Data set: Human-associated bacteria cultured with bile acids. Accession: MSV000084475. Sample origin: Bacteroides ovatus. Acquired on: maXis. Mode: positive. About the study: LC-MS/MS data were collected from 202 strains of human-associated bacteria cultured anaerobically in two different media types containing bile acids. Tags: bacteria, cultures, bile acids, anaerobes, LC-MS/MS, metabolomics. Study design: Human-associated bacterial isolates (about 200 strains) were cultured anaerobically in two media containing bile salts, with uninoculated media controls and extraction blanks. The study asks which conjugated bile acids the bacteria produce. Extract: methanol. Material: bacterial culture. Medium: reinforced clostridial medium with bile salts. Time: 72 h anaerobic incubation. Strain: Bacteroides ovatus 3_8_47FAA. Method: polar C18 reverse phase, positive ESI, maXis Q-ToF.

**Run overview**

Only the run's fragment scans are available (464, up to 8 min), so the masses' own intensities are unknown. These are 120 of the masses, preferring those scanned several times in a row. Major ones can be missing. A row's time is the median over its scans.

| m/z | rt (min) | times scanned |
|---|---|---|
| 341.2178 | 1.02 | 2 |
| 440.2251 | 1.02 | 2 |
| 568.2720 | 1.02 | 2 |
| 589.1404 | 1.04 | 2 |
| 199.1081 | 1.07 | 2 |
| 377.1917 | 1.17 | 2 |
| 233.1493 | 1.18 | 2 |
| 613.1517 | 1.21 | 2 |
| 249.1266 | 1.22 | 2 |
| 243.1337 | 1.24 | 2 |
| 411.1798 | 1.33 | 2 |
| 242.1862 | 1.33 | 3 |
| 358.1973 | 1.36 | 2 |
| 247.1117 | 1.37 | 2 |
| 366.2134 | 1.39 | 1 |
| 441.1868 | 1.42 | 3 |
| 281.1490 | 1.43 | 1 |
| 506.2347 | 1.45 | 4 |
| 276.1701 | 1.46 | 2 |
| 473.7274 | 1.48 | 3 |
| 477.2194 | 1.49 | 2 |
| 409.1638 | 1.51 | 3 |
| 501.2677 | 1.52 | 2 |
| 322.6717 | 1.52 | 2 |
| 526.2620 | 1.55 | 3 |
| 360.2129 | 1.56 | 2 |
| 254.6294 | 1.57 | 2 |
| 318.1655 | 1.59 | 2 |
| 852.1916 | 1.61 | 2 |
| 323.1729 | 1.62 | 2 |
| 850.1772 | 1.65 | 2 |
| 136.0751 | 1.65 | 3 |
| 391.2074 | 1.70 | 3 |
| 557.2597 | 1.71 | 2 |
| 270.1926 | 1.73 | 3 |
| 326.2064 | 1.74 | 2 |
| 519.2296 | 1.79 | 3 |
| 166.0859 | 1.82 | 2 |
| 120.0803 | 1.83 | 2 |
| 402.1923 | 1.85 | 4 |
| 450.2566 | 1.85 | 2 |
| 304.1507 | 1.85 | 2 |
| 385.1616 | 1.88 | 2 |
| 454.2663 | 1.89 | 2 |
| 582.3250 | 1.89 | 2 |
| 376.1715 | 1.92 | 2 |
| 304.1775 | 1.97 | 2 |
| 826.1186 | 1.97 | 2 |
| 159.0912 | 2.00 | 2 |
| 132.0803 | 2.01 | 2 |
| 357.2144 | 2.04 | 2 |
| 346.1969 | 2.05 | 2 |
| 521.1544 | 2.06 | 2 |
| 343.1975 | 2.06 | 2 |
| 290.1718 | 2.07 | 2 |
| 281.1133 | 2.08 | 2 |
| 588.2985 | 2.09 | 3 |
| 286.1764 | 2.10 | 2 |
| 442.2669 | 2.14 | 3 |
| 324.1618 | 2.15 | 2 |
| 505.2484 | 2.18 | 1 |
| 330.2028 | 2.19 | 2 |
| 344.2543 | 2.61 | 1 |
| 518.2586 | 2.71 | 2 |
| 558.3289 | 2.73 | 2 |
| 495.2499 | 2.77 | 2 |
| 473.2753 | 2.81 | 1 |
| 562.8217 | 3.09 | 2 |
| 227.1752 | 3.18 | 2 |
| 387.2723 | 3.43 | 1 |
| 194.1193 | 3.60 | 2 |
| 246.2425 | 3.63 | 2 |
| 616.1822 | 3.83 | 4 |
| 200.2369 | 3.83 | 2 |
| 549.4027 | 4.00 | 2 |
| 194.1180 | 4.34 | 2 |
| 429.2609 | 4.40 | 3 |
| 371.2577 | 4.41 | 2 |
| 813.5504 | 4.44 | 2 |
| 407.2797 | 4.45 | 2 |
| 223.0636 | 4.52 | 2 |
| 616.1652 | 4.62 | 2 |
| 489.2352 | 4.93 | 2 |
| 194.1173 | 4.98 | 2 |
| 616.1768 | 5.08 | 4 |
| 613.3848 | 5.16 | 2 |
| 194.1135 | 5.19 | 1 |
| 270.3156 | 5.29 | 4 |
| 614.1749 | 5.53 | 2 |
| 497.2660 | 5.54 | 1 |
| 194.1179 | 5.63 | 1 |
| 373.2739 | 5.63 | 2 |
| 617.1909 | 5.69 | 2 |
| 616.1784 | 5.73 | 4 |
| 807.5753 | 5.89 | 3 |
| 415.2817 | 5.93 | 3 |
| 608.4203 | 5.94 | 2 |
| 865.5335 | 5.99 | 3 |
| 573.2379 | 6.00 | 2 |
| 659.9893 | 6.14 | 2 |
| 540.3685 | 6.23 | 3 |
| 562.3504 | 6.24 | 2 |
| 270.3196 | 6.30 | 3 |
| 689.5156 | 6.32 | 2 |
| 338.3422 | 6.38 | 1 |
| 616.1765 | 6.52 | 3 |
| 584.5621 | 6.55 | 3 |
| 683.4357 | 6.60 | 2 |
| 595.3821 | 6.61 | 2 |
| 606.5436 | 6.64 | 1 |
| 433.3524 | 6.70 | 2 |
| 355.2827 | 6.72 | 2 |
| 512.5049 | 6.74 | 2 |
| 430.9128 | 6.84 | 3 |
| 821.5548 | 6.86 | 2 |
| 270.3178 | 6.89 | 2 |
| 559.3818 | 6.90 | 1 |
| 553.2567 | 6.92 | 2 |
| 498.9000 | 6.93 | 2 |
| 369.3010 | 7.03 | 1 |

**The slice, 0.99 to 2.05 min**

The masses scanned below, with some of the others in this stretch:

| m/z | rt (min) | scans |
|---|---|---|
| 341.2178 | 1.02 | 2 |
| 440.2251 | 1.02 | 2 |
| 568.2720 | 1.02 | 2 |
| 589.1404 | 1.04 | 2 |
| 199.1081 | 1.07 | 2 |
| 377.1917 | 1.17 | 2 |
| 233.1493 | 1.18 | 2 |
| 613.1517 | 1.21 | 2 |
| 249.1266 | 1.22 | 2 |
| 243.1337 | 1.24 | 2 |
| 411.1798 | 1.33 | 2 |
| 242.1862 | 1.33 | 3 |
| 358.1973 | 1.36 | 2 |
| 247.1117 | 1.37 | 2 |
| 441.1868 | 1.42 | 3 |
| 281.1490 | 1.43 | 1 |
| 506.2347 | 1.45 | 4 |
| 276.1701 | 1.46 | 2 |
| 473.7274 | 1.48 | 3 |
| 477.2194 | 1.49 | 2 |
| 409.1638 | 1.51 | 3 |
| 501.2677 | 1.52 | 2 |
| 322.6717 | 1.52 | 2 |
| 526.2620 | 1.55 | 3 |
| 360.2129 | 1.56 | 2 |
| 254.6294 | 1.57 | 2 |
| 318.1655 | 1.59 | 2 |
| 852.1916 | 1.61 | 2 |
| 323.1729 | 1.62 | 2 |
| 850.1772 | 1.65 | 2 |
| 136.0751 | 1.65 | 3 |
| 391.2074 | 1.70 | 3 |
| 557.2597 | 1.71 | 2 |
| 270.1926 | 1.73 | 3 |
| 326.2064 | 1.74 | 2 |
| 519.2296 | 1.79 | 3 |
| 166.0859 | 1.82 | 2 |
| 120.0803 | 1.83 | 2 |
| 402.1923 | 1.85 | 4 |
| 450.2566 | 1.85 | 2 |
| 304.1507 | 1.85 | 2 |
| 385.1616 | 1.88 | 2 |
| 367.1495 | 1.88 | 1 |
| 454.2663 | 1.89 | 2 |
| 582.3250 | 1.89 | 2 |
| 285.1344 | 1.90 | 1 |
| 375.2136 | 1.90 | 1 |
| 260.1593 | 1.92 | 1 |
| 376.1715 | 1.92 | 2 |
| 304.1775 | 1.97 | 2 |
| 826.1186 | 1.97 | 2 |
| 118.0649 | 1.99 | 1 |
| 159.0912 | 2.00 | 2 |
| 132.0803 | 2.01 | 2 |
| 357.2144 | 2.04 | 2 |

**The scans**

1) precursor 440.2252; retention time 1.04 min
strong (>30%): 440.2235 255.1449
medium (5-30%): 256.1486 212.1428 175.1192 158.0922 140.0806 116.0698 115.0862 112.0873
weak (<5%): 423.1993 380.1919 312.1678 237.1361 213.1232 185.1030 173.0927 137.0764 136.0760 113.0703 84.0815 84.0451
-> Likely formula C18H29N7O6 ([M+H]+, ion C18H30N7O6+). Class: Polypeptides.
Chance of each structure for C18H29N7O6 [M+H]+: N=C(N)NCCCC(NC(=O)C1CCCN1C(=O)CNC(=O)C1CCC(=O)N1)C(=O)O (in silico) (0.16); none of these (0.84)
Peak assignments: 84.0451: C4H6NO+; 84.0815: C5H10N+; 112.0873: C5H10N3+; 113.0703: C5H9N2O+; 115.0862: C5H11N2O+; 116.0698: C5H10NO2+; 136.0760: C8H10NO+; 140.0806: C6H10N3O+; 158.0922: C6H12N3O2+; 173.0927: C7H13N2O3+; 175.1192: C6H15N4O2+; 185.1030: C7H13N4O2+; 213.1232: C10H17N2O3+; 255.1449: C11H19N4O3+; 380.1919: C17H26N5O5+ (CH4N2O lost); 423.1993: C18H27N6O6+ (NH3 lost); 440.2235: C18H30N7O6+ (precursor)

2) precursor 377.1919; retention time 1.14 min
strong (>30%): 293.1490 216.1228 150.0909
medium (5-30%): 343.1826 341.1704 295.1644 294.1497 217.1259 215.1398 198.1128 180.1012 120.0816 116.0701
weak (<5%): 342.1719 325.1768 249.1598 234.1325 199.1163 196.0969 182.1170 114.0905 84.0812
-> Likely formula C16H28N2O8 ([M+H]+, ion C16H29N2O8+). Class: Carboxylic acids and derivatives.
Chance of each structure for C16H28N2O8 [M+H]+: CC(C)C(NCC(=O)C(O)C(O)C(O)CO)C(=O)N1CCCC1C(=O)O (in silico) (0.14); none of these (0.86)
Peak assignments: 116.0701: C5H10NO2+; 120.0816: C8H10N+; 150.0909: C9H12NO+; 180.1012: C10H14NO2+; 196.0969: C10H14NO3+; 198.1128: C10H16NO3+; 215.1398: C10H19N2O3+; 216.1228: C10H18NO4+; 249.1598: C14H21N2O2+; 293.1490: C15H21N2O4+; 295.1644: C15H23N2O4+; 341.1704: C16H25N2O6+ (2 H2O lost)

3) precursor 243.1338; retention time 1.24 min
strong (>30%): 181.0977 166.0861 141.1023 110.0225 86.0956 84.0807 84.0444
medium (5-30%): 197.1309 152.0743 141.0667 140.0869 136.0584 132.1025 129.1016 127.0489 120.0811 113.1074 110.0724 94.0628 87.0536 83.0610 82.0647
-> Likely formula C11H18N2O4 ([M+H]+, ion C11H19N2O4+). Class: Carboxylic acids and derivatives.
Chance of each structure: Pyroglutamylleucine, CC(C)CC(NC(=O)C1CCC(=O)N1)C(=O)O as [M+H]+ (0.14); PyroglutamylIsoleucine, CCC(C)C(NC(=O)C1CCC(=O)N1)C(=O)O as [M+H]+ (0.04); gamma-Glutamylleucine, CC(C)CC(NC(=O)CCC(N)C(=O)O)C(=O)O as [M+H-H2O]+ (0.03); none of these (0.79)
Peak assignments: 82.0647: C5H8N+; 83.0610: C4H7N2+; 84.0444: C4H6NO+; 84.0807: C5H10N+; 86.0956: C5H12N+; 110.0225: C5H4NO2+; 113.1074: C6H13N2+; 120.0811: C8H10N+; 127.0489: C5H7N2O2+; 129.1016: C6H13N2O+; 132.1025: C6H14NO2+; 141.0667: C6H9N2O2+; 141.1023: C7H13N2O+; 166.0861: C9H12NO2+ (C2H7NO2 lost); 181.0977: C9H13N2O2+ (C2H6O2 lost)

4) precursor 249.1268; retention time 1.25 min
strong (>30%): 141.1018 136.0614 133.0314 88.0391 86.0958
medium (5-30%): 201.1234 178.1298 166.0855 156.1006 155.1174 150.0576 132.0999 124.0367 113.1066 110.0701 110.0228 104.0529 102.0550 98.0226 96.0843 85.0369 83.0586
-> Ion formula C10H21N2O3S+; adduct and structure open. Class: Carboxylic acids and derivatives.
Peak assignments: 86.0958: C5H12N+; 88.0391: C3H6NO2+; 98.0226: C4H4NO2+; 102.0550: C4H8NO2+; 104.0529: C4H10NS+; 110.0228: C5H4NO2+; 113.1066: C6H13N2+; 133.0314: C5H9O2S+; 141.1018: C7H13N2O+; 150.0576: C5H12NO2S+ (C5H9NO lost); 155.1174: C8H15N2O+ (C2H6O2S lost); 156.1006: C8H14NO2+ (C2H7NOS lost); 166.0855: C9H12NO2+; 201.1234: C9H17N2O3+ (CH4S lost)

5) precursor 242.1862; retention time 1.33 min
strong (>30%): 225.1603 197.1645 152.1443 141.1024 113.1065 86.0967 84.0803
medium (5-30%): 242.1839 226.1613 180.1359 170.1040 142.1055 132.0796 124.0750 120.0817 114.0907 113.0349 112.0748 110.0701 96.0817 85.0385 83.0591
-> Likely formula C12H23N3O2 ([M+H]+, ion C12H24N3O2+). Class: Carboxylic acids and derivatives.
Chance of each structure for C12H23N3O2 [M+H]+: 3-(4-aminobutyl)-6-(2-methylpropyl)piperazine-2,5-dione, CC(C)CC1NC(=O)C(CCCCN)NC1=O (0.27); 3-(4-aminobutyl)-6-[(2S)-butan-2-yl]piperazine-2,5-dione, CCC(C)C1NC(=O)C(CCCCN)NC1=O (in silico) (0.08); none of these (0.65)
Peak assignments: 83.0591: C4H7N2+; 84.0803: C5H10N+; 85.0385: C3H5N2O+; 86.0967: C5H12N+; 96.0817: C6H10N+; 110.0701: C5H8N3+; 112.0748: C6H10NO+; 113.0349: C4H5N2O2+; 113.1065: C6H13N2+; 114.0907: C6H12NO+; 120.0817: C8H10N+; 124.0750: C7H10NO+; 132.0796: C9H10N+; 141.1024: C7H13N2O+; 152.1443: C10H18N+ (C2H6N2O2 lost); 197.1645: C11H21N2O+ (CH3NO lost); 225.1603: C12H21N2O2+ (NH3 lost); 242.1839: C12H24N3O2+ (precursor)

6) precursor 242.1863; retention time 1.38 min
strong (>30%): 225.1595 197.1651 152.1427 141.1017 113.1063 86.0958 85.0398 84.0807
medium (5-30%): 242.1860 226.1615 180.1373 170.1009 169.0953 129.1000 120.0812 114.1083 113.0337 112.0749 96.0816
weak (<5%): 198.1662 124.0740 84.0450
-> Likely formula C12H23N3O2 ([M+H]+, ion C12H24N3O2+).
Chance of each structure for C12H23N3O2 [M+H]+: 3-(4-aminobutyl)-6-(2-methylpropyl)piperazine-2,5-dione, CC(C)CC1NC(=O)C(CCCCN)NC1=O (0.40); 3-(4-aminobutyl)-6-[(2S)-butan-2-yl]piperazine-2,5-dione, CCC(C)C1NC(=O)C(CCCCN)NC1=O (in silico) (0.10); none of these (0.50)
Peak assignments: 84.0450: C4H6NO+; 84.0807: C5H10N+; 85.0398: C3H5N2O+; 86.0958: C5H12N+; 96.0816: C6H10N+; 112.0749: C6H10NO+; 113.0337: C4H5N2O2+; 113.1063: C6H13N2+; 120.0812: C8H10N+; 141.1017: C7H13N2O+; 152.1427: C10H18N+ (C2H6N2O2 lost); 180.1373: C11H18NO+ (CH6N2O lost); 197.1651: C11H21N2O+ (CH3NO lost); 225.1595: C12H21N2O2+ (NH3 lost); 242.1860: C12H24N3O2+ (precursor)

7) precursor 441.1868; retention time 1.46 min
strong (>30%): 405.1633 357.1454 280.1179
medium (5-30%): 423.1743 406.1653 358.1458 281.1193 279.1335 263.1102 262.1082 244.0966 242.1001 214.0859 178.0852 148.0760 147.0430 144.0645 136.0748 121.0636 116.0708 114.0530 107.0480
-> Likely formula C20H28N2O9 ([M+H]+, ion C20H29N2O9+). Class: Carboxylic acids and derivatives.
Chance of each structure for C20H28N2O9 [M+H]+: O=C(CNC(Cc1ccc(O)cc1)C(=O)N1CCCC1C(=O)O)C(O)C(O)C(O)CO (in silico) (0.07); O=C(O)C1CCCN1C(=O)C(Cc1ccc(O)cc1)NCC1(O)OC(CO)C(O)C1O (in silico) (0.06); none of these (0.87)
Peak assignments: 107.0480: C7H7O+; 116.0708: C5H10NO2+; 121.0636: C8H9O+; 136.0748: C8H10NO+; 144.0645: C6H10NO3+; 147.0430: C9H7O2+; 148.0760: C9H10NO+; 178.0852: C10H12NO2+; 214.0859: C13H12NO2+; 242.1001: C11H16NO5+; 244.0966: C14H14NO3+; 262.1082: C14H16NO4+; 279.1335: C14H19N2O4+; 280.1179: C14H18NO5+; 357.1454: C19H21N2O5+; 405.1633: C20H25N2O7+ (2 H2O lost); 423.1743: C20H27N2O8+ (H2O lost)

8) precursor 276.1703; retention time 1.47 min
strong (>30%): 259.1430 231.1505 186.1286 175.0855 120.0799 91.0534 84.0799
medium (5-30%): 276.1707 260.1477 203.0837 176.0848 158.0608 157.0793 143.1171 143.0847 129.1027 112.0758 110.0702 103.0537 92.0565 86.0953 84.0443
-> Ion formula C15H22N3O2+; adduct and structure open. Class: Carboxylic acids and derivatives.
Chance of each structure for C15H21N3O2 [M+H]+: 3-(4-aminobutyl)-6-benzylpiperazine-2,5-dione, NCCCCC1NC(=O)C(Cc2ccccc2)NC1=O (0.41); none of these (0.59)
Peak assignments: 84.0443: C4H6NO+; 84.0799: C5H10N+; 86.0953: C5H12N+; 91.0534: C7H7+; 103.0537: C8H7+; 110.0702: C5H8N3+; 112.0758: C6H10NO+; 120.0799: C8H10N+; 129.1027: C6H13N2O+; 143.0847: C11H11+; 143.1171: C7H15N2O+; 158.0608: C10H8NO+; 175.0855: C10H11N2O+; 186.1286: C13H16N+ (C2H6N2O2 lost); 231.1505: C14H19N2O+ (CH3NO lost); 259.1430: C15H19N2O2+ (NH3 lost); 276.1707: C15H22N3O2+ (precursor)

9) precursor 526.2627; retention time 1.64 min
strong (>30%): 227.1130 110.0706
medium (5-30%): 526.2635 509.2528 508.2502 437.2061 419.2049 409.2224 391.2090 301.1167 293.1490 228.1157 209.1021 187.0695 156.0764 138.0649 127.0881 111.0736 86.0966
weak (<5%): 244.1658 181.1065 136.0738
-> Likely formula C22H35N7O8 ([M+H]+, ion C22H36N7O8+). Class: Polypeptides.
Chance of each structure for C22H35N7O8 [M+H]+: CCC(C)C(NC(=O)CNC(=O)C(N)CCC(=O)O)C(=O)NC(Cc1cnc[nH]1)C(=O)NC(C)C(=O)O (in silico) (0.14); CC(C)CC(NC(=O)CNC(=O)C(N)CCC(=O)O)C(=O)NC(Cc1cnc[nH]1)C(=O)NC(C)C(=O)O (0.08); none of these (0.78)
Peak assignments: 86.0966: C5H12N+; 110.0706: C5H8N3+; 138.0649: C6H8N3O+; 156.0764: C6H10N3O2+; 181.1065: C7H17O5+; 244.1658: C11H22N3O3+; 293.1490: C15H21N2O4+; 301.1167: C16H17N2O4+; 419.2049: C19H27N6O5+; 508.2502: C22H34N7O7+ (H2O lost); 526.2635: C22H36N7O8+ (precursor)

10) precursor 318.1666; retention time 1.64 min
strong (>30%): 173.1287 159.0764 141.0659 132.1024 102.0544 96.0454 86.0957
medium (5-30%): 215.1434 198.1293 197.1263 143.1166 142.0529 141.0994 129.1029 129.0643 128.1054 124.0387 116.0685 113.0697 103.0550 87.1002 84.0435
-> Likely formula C13H23N3O6 ([M+H]+, ion C13H24N3O6+). Class: Carboxylic acids and derivatives.
Chance of each structure for C13H23N3O6 [M+H]+: Gly-Glu-Leu, CC(C)CC(NC(=O)C(CCC(=O)O)NC(=O)CN)C(=O)O (0.11); Gly-Glu-Ile, CCC(C)C(NC(=O)C(CCC(=O)O)NC(=O)CN)C(=O)O (0.08); none of these (0.81)
Peak assignments: 84.0435: C4H6NO+; 86.0957: C5H12N+; 96.0454: C5H6NO+; 102.0544: C4H8NO2+; 113.0697: C5H9N2O+; 124.0387: C6H6NO2+; 129.1029: C6H13N2O+; 132.1024: C6H14NO2+; 141.0659: C6H9N2O2+; 143.1166: C7H15N2O+; 159.0764: C6H11N2O3+; 173.1287: C8H17N2O2+

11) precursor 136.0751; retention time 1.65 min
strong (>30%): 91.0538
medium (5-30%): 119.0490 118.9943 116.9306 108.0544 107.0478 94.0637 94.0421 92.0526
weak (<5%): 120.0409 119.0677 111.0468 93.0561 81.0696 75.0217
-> Ion formula C8H10NO+; adduct and structure open.
Peak assignments: 81.0696: C6H9+ (C2HNO lost); 91.0538: C7H7+ (CH3NO lost); 94.0637: C6H8N+ (C2H2O lost); 107.0478: C7H7O+ (CH3N lost); 119.0490: C8H7O+ (NH3 lost)

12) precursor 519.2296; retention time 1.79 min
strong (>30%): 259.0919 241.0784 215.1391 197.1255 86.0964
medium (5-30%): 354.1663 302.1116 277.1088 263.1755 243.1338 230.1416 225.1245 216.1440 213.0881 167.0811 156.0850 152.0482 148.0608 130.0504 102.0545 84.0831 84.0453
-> Likely formula C21H34N4O11 ([M+H]+, ion C21H35N4O11+). Class: Polypeptides.
Chance of each structure for C21H34N4O11 [M+H]+: CC(C)CC(NC(=O)C(N)CCC(=O)O)C(=O)NC(CCC(=O)O)C(=O)NC(CCC(=O)O)C(=O)O (in silico) (0.09); CCC(C)C(NC(=O)C(N)CCC(=O)O)C(=O)NC(CCC(=O)O)C(=O)NC(CCC(=O)O)C(=O)O (in silico) (0.04); none of these (0.87)
Peak assignments: 84.0453: C4H6NO+; 86.0964: C5H12N+; 102.0545: C4H8NO2+; 130.0504: C5H8NO3+; 148.0608: C5H10NO4+; 152.0482: C11H6N+; 167.0811: C8H11N2O2+; 197.1255: C5H17N4O4+; 213.0881: C9H13N2O4+; 215.1391: C10H19N2O3+; 225.1245: C11H17N2O3+; 241.0784: C5H13N4O7+; 243.1338: C11H19N2O4+; 259.0919: C10H15N2O6+; 263.1755: C15H23N2O2+; 277.1088: C16H13N4O+; 354.1663: C16H24N3O6+

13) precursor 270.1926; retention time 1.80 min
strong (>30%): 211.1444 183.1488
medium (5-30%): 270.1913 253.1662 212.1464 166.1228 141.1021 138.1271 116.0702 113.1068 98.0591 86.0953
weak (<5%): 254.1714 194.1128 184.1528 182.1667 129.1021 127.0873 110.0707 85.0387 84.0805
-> Likely formula C12H23N5O2 ([M+H]+, ion C12H24N5O2+). Class: Carboxylic acids and derivatives.
Chance of each structure for C12H23N5O2 [M+H]+: cyclo(L-Leu-Arg), CC(C)CC1NC(=O)C(CCCNC(=N)N)NC1=O (0.44); CCC(C)C1NC(=O)C(CCCNC(=N)N)NC1=O (in silico) (0.07); none of these (0.49)
Peak assignments: 86.0953: C5H12N+; 98.0591: C5H8NO+; 113.1068: C6H13N2+; 116.0702: C5H10NO2+; 127.0873: C6H11N2O+; 138.1271: C9H16N+; 141.1021: C7H13N2O+; 166.1228: C10H16NO+; 183.1488: C10H19N2O+ (C2H5N3O lost); 211.1444: C11H19N2O2+ (CH5N3 lost); 253.1662: C12H21N4O2+ (NH3 lost); 270.1913: C12H24N5O2+ (precursor)

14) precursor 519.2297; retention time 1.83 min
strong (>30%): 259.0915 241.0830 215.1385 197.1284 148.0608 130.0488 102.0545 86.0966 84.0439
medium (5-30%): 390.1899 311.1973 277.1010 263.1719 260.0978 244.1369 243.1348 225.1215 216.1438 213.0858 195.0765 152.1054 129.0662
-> Likely formula C21H34N4O11 ([M+H]+, ion C21H35N4O11+). Class: Polypeptides.
Chance of each structure for C21H34N4O11 [M+H]+: CC(C)CC(NC(=O)C(N)CCC(=O)O)C(=O)NC(CCC(=O)O)C(=O)NC(CCC(=O)O)C(=O)O (in silico) (0.15); none of these (0.85)
Peak assignments: 84.0439: C4H6NO+; 86.0966: C5H12N+; 102.0545: C4H8NO2+; 129.0662: C5H9N2O2+; 130.0488: C5H8NO3+; 148.0608: C5H10NO4+; 195.0765: C9H11N2O3+; 197.1284: C10H17N2O2+; 213.0858: C9H13N2O4+; 215.1385: C10H19N2O3+; 225.1215: C11H17N2O3+; 241.0830: C10H13N2O5+; 243.1348: C11H19N2O4+; 259.0915: C10H15N2O6+; 263.1719: C10H23N4O4+; 277.1010: C10H17N2O7+; 311.1973: C16H27N2O4+

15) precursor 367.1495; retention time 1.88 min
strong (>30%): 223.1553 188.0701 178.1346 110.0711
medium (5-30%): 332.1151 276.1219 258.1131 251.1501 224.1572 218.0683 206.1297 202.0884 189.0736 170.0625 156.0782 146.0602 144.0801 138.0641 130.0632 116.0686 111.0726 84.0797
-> Ion formula C17H23N2O7+; adduct and structure open.
Peak assignments: 84.0797: C5H10N+; 144.0801: C10H10N+; 146.0602: C9H8NO+; 188.0701: C11H10NO2+; 258.1131: C15H16NO3+; 276.1219: C15H18NO4+ (C2H5NO3 lost)

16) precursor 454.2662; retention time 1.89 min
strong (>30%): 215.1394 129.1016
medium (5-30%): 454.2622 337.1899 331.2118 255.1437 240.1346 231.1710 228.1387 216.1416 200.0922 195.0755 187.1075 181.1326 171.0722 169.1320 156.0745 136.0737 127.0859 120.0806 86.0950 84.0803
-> Likely formula C21H35N5O6 ([M+H]+, ion C21H36N5O6+). Class: Polypeptides. A better scan would help confirm this.
Chance of each structure for C21H35N5O6 [M+H]+: CC(C)C(NC(=O)C1CCCN1C(=O)C(CCCCN)NC(=O)C1CCC(=O)N1)C(=O)O (in silico) (0.18); none of these (0.82)
Peak assignments: 84.0803: C5H10N+; 86.0950: C5H12N+; 120.0806: C8H10N+; 127.0859: C6H11N2O+; 129.1016: C6H13N2O+; 181.1326: C10H17N2O+; 187.1075: C8H15N2O3+; 195.0755: C9H11N2O3+; 215.1394: C10H19N2O3+; 228.1387: C15H18NO+; 231.1710: C11H23N2O3+; 240.1346: C11H18N3O3+; 255.1437: C11H19N4O3+; 454.2622: C21H36N5O6+ (precursor)

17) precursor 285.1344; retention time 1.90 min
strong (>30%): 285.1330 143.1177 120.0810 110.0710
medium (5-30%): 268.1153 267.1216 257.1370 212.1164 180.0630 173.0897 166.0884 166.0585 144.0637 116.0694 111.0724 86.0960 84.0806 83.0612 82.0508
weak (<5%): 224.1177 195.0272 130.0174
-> Tentatively CYCLO(-HIS-PHE), O=C1NC(Cc2cnc[nH]2)C(=O)NC1Cc1ccccc1 or a related isomer (C15H16N4O2, [M+H]+). Class: Carboxylic acids and derivatives.
Peak assignments: 83.0612: C4H7N2+; 84.0806: C5H10N+; 86.0960: C5H12N+; 110.0710: C5H8N3+; 116.0694: C5H10NO2+; 120.0810: C8H10N+; 212.1164: C13H14N3+ (C2H3NO2 lost); 224.1177: C14H14N3+ (CH3NO2 lost); 267.1216: C15H15N4O+ (H2O lost); 285.1330: C15H17N4O2+ (precursor)

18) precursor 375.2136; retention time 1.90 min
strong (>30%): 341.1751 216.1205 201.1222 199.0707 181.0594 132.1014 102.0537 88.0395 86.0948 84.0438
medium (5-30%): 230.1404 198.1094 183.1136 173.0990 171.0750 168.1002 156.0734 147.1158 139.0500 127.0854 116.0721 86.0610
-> Tentative composition C17H31N2O7+. A better scan would help confirm this.
Peak assignments: 84.0438: C4H6NO+; 86.0610: C4H8NO+; 88.0395: C3H6NO2+; 102.0537: C4H8NO2+; 127.0854: C6H11N2O+; 132.1014: C6H14NO2+; 139.0500: C6H7N2O2+; 147.1158: C11H15+; 168.1002: C9H14NO2+; 171.0750: C7H11N2O3+; 181.0594: C8H9N2O3+; 183.1136: C9H15N2O2+; 199.0707: C8H11N2O4+; 201.1222: C9H17N2O3+

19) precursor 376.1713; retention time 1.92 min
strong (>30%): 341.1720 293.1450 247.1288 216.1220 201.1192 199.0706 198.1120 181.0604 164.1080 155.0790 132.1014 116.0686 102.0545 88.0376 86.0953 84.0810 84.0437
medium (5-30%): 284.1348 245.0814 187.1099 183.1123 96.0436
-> Tentative composition C15H26N3O8+. A better scan would help confirm this.
Chance of each structure for C15H25N3O8 [M+H]+: Glu-Asp-Leu, CC(C)CC(NC(=O)C(CC(=O)O)NC(=O)C(N)CCC(=O)O)C(=O)O (0.18); Glu-Asp-Ile, CCC(C)C(NC(=O)C(CC(=O)O)NC(=O)C(N)CCC(=O)O)C(=O)O (0.08); Asp-Glu-Leu, CC(C)CC(NC(=O)C(CCC(=O)O)NC(=O)C(N)CC(=O)O)C(=O)O (0.07); Asp-Glu-Ile, CCC(C)C(NC(=O)C(CCC(=O)O)NC(=O)C(N)CC(=O)O)C(=O)O (0.05); Asp-Ile-Glu, CCC(C)C(NC(=O)C(N)CC(=O)O)C(=O)NC(CCC(=O)O)C(=O)O (0.04); none of these (0.58)
Peak assignments: 84.0437: C4H6NO+; 84.0810: C5H10N+; 86.0953: C5H12N+; 96.0436: C5H6NO+; 102.0545: C4H8NO2+; 132.1014: C6H14NO2+; 181.0604: C8H9N2O3+; 183.1123: C9H15N2O2+; 198.1120: C10H16NO3+; 199.0706: C8H11N2O4+; 216.1220: C10H18NO4+; 245.0814: C14H13O4+; 247.1288: C10H19N2O5+; 284.1348: C10H22NO8+ (C5H4N2 lost)

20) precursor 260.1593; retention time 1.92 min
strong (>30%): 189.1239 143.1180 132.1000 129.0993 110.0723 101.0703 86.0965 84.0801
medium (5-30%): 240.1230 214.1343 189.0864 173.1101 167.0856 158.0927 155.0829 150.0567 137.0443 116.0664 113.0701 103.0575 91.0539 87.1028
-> Tentative composition C11H22N3O4+.
Chance of each structure for C11H21N3O4 [M+H]+: Gly-Ala-Ile, CCC(C)C(NC(=O)C(C)NC(=O)CN)C(=O)O (0.14); Ala-Gly-Ile, CCC(C)C(NC(=O)CNC(=O)C(C)N)C(=O)O (0.06); none of these (0.80)
Peak assignments: 84.0801: C5H10N+; 86.0965: C5H12N+; 91.0539: C7H7+; 101.0703: C4H9N2O+; 113.0701: C5H9N2O+; 143.1180: C7H15N2O+; 158.0927: C6H12N3O2+; 189.0864: C7H13N2O4+ (C4H9N lost); 189.1239: C8H17N2O3+ (C3H5NO lost)

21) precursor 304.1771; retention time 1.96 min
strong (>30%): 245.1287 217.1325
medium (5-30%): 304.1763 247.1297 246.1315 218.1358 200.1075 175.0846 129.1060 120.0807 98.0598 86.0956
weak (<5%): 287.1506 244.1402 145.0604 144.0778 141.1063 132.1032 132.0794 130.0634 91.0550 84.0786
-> [M+H]+ of C15H21N5O2; probably N=C(N)NCCCC1NC(=O)C(Cc2ccccc2)NC1=O or a near isomer. Class: Carboxylic acids and derivatives.
Peak assignments: 86.0956: C5H12N+; 98.0598: C5H8NO+; 120.0807: C8H10N+; 200.1075: C13H14NO+; 217.1325: C13H17N2O+ (C2H5N3O lost); 245.1287: C14H17N2O2+ (CH5N3 lost); 304.1763: C15H22N5O2+ (precursor)

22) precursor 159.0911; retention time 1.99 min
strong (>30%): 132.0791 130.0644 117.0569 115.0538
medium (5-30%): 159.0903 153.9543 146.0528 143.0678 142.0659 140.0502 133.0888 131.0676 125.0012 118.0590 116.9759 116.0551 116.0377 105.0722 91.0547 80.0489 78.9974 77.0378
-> Likely formula C10H10N2 ([M+H]+, ion C10H11N2+). Class: Indoles and derivatives.
Chance of each structure for C10H10N2 [M+H]+: 1,2,3,4-tetrahydropyrrolo[2,3-b]indole, c1ccc2c3c([nH]c2c1)NCC3 (0.39); 3-(aziridin-2-yl)-1H-indole, c1ccc2c(C3CN3)c[nH]c2c1 (0.10); 2-(1H-indol-3-yl)ethanimine, N=CCc1c[nH]c2ccccc12 (0.06); none of these (0.45)
Peak assignments: 77.0378: C6H5+ (C4H6N2 lost); 80.0489: C5H6N+ (C5H5N lost); 91.0547: C7H7+ (C3H4N2 lost); 115.0538: C9H7+ (CH4N2 lost); 130.0644: C9H8N+ (CH3N lost); 142.0659: C10H8N+ (NH3 lost); 159.0903: C10H11N2+ (precursor)

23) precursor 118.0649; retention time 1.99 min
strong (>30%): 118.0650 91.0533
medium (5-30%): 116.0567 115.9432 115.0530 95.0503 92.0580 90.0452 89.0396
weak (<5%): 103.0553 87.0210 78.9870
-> Ion formula C8H8N+; adduct and structure open. A better scan would help confirm this.
Peak assignments: 89.0396: C7H5+ (CH3N lost); 91.0533: C7H7+ (HCN lost); 118.0650: C8H8N+ (precursor)

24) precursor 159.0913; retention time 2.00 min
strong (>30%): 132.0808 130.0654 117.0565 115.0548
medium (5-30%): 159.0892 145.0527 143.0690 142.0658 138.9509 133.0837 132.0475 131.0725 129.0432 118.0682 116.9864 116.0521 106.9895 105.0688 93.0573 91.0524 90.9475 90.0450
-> Likely formula C10H10N2 ([M+H]+, ion C10H11N2+). Class: Indoles and derivatives.
Chance of each structure for C10H10N2 [M+H]+: 1,2,3,4-tetrahydropyrrolo[2,3-b]indole, c1ccc2c3c([nH]c2c1)NCC3 (0.39); 3-(aziridin-2-yl)-1H-indole, c1ccc2c(C3CN3)c[nH]c2c1 (0.10); 2-(1H-indol-3-yl)ethanimine, N=CCc1c[nH]c2ccccc12 (0.06); none of these (0.45)
Peak assignments: 105.0688: C8H9+ (C2H2N2 lost); 115.0548: C9H7+ (CH4N2 lost); 129.0432: C8H5N2+ (C2H6 lost); 130.0654: C9H8N+ (CH3N lost); 132.0808: C9H10N+ (HCN lost); 142.0658: C10H8N+ (NH3 lost)

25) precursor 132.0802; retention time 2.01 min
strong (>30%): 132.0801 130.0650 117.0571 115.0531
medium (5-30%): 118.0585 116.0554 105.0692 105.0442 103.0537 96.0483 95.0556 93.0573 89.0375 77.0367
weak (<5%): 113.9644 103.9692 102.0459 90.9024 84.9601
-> Ion formula C9H10N+; adduct and structure open. May be an in-source fragment.
Peak assignments: 89.0375: C7H5+ (C2H5N lost); 103.0537: C8H7+ (CH3N lost); 105.0692: C8H9+ (HCN lost); 115.0531: C9H7+ (NH3 lost); 132.0801: C9H10N+ (precursor)

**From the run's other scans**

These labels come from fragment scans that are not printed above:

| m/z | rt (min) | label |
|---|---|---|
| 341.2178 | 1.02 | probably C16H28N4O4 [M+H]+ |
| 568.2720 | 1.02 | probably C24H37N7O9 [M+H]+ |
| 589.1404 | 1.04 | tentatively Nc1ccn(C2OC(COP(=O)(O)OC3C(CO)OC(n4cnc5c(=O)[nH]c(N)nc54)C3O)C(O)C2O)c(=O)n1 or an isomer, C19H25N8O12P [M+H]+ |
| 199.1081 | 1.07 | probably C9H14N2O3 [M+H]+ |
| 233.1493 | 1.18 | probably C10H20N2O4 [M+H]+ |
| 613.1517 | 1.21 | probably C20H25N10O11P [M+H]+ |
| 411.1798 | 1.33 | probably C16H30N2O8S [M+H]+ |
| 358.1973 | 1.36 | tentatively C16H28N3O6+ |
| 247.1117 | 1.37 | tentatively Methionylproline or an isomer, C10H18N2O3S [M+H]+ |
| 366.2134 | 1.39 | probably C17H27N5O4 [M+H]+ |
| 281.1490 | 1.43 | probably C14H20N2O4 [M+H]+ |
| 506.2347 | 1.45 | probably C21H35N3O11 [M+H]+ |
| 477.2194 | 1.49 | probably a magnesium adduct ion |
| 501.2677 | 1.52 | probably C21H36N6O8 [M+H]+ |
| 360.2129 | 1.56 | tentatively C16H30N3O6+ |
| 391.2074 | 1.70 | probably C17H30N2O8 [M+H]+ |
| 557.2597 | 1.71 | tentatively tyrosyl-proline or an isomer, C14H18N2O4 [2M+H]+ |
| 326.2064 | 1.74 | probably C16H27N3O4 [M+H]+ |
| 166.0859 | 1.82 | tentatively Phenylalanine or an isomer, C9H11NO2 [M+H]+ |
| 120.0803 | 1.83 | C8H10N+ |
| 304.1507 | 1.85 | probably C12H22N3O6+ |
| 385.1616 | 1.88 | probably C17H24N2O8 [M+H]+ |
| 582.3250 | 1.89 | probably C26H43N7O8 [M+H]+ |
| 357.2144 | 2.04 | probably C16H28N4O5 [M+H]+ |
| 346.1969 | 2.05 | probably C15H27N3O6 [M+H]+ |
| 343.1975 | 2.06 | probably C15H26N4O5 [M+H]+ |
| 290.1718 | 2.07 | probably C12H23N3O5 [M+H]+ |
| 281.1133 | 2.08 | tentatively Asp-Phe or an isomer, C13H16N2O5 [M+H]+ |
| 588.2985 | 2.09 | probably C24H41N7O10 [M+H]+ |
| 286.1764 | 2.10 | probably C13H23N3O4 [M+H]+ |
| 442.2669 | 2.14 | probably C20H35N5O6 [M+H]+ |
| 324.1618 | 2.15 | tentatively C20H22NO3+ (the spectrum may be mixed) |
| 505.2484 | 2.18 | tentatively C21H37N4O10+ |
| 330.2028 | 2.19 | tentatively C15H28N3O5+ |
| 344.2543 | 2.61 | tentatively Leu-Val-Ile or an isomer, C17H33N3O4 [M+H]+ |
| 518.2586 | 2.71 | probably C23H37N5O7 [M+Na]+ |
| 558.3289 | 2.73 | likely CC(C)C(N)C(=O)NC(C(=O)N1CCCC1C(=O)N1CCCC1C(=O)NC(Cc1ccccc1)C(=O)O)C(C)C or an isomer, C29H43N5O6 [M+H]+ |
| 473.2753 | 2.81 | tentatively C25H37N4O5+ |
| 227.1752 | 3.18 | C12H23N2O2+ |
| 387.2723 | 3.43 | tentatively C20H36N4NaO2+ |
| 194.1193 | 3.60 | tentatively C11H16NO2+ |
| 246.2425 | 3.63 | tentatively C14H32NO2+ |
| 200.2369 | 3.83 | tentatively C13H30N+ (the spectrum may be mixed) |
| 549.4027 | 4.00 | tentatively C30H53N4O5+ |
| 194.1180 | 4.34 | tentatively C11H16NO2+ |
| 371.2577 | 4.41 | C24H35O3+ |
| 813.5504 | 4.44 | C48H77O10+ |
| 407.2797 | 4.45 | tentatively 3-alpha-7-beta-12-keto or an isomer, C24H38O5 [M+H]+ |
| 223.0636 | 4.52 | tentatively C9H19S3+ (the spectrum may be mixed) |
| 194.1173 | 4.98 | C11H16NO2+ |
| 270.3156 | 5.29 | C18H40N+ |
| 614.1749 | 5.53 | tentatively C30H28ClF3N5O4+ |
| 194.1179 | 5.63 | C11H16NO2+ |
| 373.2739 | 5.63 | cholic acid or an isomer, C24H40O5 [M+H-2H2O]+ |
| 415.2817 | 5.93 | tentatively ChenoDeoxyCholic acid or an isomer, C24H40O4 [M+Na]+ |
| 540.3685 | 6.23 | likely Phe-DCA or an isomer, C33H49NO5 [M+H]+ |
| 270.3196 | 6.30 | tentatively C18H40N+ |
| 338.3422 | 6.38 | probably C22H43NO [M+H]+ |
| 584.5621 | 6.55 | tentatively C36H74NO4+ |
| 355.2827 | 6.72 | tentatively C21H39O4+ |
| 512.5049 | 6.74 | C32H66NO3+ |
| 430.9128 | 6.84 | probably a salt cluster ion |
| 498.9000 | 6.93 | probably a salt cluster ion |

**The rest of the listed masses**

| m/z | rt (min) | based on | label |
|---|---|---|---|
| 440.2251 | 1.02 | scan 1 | probably C18H29N7O6 [M+H]+ |
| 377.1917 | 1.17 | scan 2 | probably C16H28N2O8 [M+H]+ |
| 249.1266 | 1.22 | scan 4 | C10H21N2O3S+ |
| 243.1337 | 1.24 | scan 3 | probably C11H18N2O4 [M+H]+ |
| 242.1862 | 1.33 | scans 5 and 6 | probably C12H23N3O2 [M+H]+ |
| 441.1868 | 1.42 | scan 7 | probably C20H28N2O9 [M+H]+ |
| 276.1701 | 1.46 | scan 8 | C15H22N3O2+ |
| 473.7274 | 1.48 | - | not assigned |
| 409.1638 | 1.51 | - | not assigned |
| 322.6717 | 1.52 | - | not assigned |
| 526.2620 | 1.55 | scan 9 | probably C22H35N7O8 [M+H]+ |
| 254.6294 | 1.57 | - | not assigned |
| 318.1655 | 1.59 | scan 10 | probably C13H23N3O6 [M+H]+ |
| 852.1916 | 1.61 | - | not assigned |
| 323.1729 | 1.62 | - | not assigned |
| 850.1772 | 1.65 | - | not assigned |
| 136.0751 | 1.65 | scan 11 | C8H10NO+ |
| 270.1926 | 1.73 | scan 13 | probably C12H23N5O2 [M+H]+ |
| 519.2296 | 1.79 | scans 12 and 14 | probably C21H34N4O11 [M+H]+ |
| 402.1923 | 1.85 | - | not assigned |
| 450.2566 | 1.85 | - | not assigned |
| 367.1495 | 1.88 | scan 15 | C17H23N2O7+ |
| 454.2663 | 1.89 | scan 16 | probably C21H35N5O6 [M+H]+ |
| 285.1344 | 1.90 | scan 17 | tentatively CYCLO(-HIS-PHE) or an isomer, C15H16N4O2 [M+H]+ |
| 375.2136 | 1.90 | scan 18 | tentatively C17H31N2O7+ |
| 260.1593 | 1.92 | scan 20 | tentatively C11H22N3O4+ |
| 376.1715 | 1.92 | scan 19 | tentatively C15H26N3O8+ |
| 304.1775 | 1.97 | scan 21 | likely N=C(N)NCCCC1NC(=O)C(Cc2ccccc2)NC1=O or an isomer, C15H21N5O2 [M+H]+ |
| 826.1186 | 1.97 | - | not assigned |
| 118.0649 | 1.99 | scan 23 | probably C8H8N+ |
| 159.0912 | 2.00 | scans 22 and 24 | probably C10H10N2 [M+H]+ |
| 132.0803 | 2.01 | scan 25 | C9H10N+ |
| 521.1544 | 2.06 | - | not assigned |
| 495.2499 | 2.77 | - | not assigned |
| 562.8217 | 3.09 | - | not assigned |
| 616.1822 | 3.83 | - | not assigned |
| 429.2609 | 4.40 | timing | probably [M+Na]+ of the molecule that gives 407.2797 (tentatively 3-alpha-7-beta-12-keto or an isomer) |
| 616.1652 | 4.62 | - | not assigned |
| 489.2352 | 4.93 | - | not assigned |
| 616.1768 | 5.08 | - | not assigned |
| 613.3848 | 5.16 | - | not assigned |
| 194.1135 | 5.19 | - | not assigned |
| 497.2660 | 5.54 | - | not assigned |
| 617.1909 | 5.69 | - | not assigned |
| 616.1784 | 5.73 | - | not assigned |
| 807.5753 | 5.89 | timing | probably [2M+Na]+ of the molecule that gives 415.2817 (tentatively ChenoDeoxyCholic acid or an isomer) |
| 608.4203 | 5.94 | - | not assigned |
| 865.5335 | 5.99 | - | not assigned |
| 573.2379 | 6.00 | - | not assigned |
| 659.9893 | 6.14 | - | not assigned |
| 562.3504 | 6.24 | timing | probably [M+Na]+ of the molecule that gives 540.3685 (likely Phe-DCA or an isomer) |
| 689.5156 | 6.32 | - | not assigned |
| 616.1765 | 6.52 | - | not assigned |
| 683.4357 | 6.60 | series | likely a PEG-type polymer or detergent, one of a series with steps of C2H4O |
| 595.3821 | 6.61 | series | likely a PEG-type polymer or detergent, one of a series with steps of C2H4O |
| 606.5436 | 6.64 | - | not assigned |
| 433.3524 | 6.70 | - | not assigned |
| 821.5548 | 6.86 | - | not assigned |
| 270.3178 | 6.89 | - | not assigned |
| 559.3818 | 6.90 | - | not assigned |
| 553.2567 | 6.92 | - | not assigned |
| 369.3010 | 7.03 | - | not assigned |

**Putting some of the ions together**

- At 4.45 min, 2 masses probably come from one molecule, tentatively 3-alpha-7-beta-12-keto or an isomer (C24H38O5): 407.2797 [M+H]+ and 429.2609 [M+Na]+.
- At 5.93 min, 2 masses probably come from one molecule, tentatively ChenoDeoxyCholic acid or an isomer (C24H40O4): 415.2817 [M+Na]+ and 807.5753 [2M+Na]+.
- At 6.23 min, 2 masses probably come from one molecule, likely Phe-DCA or an isomer (C33H49NO5): 540.3685 [M+H]+ and 562.3504 [M+Na]+.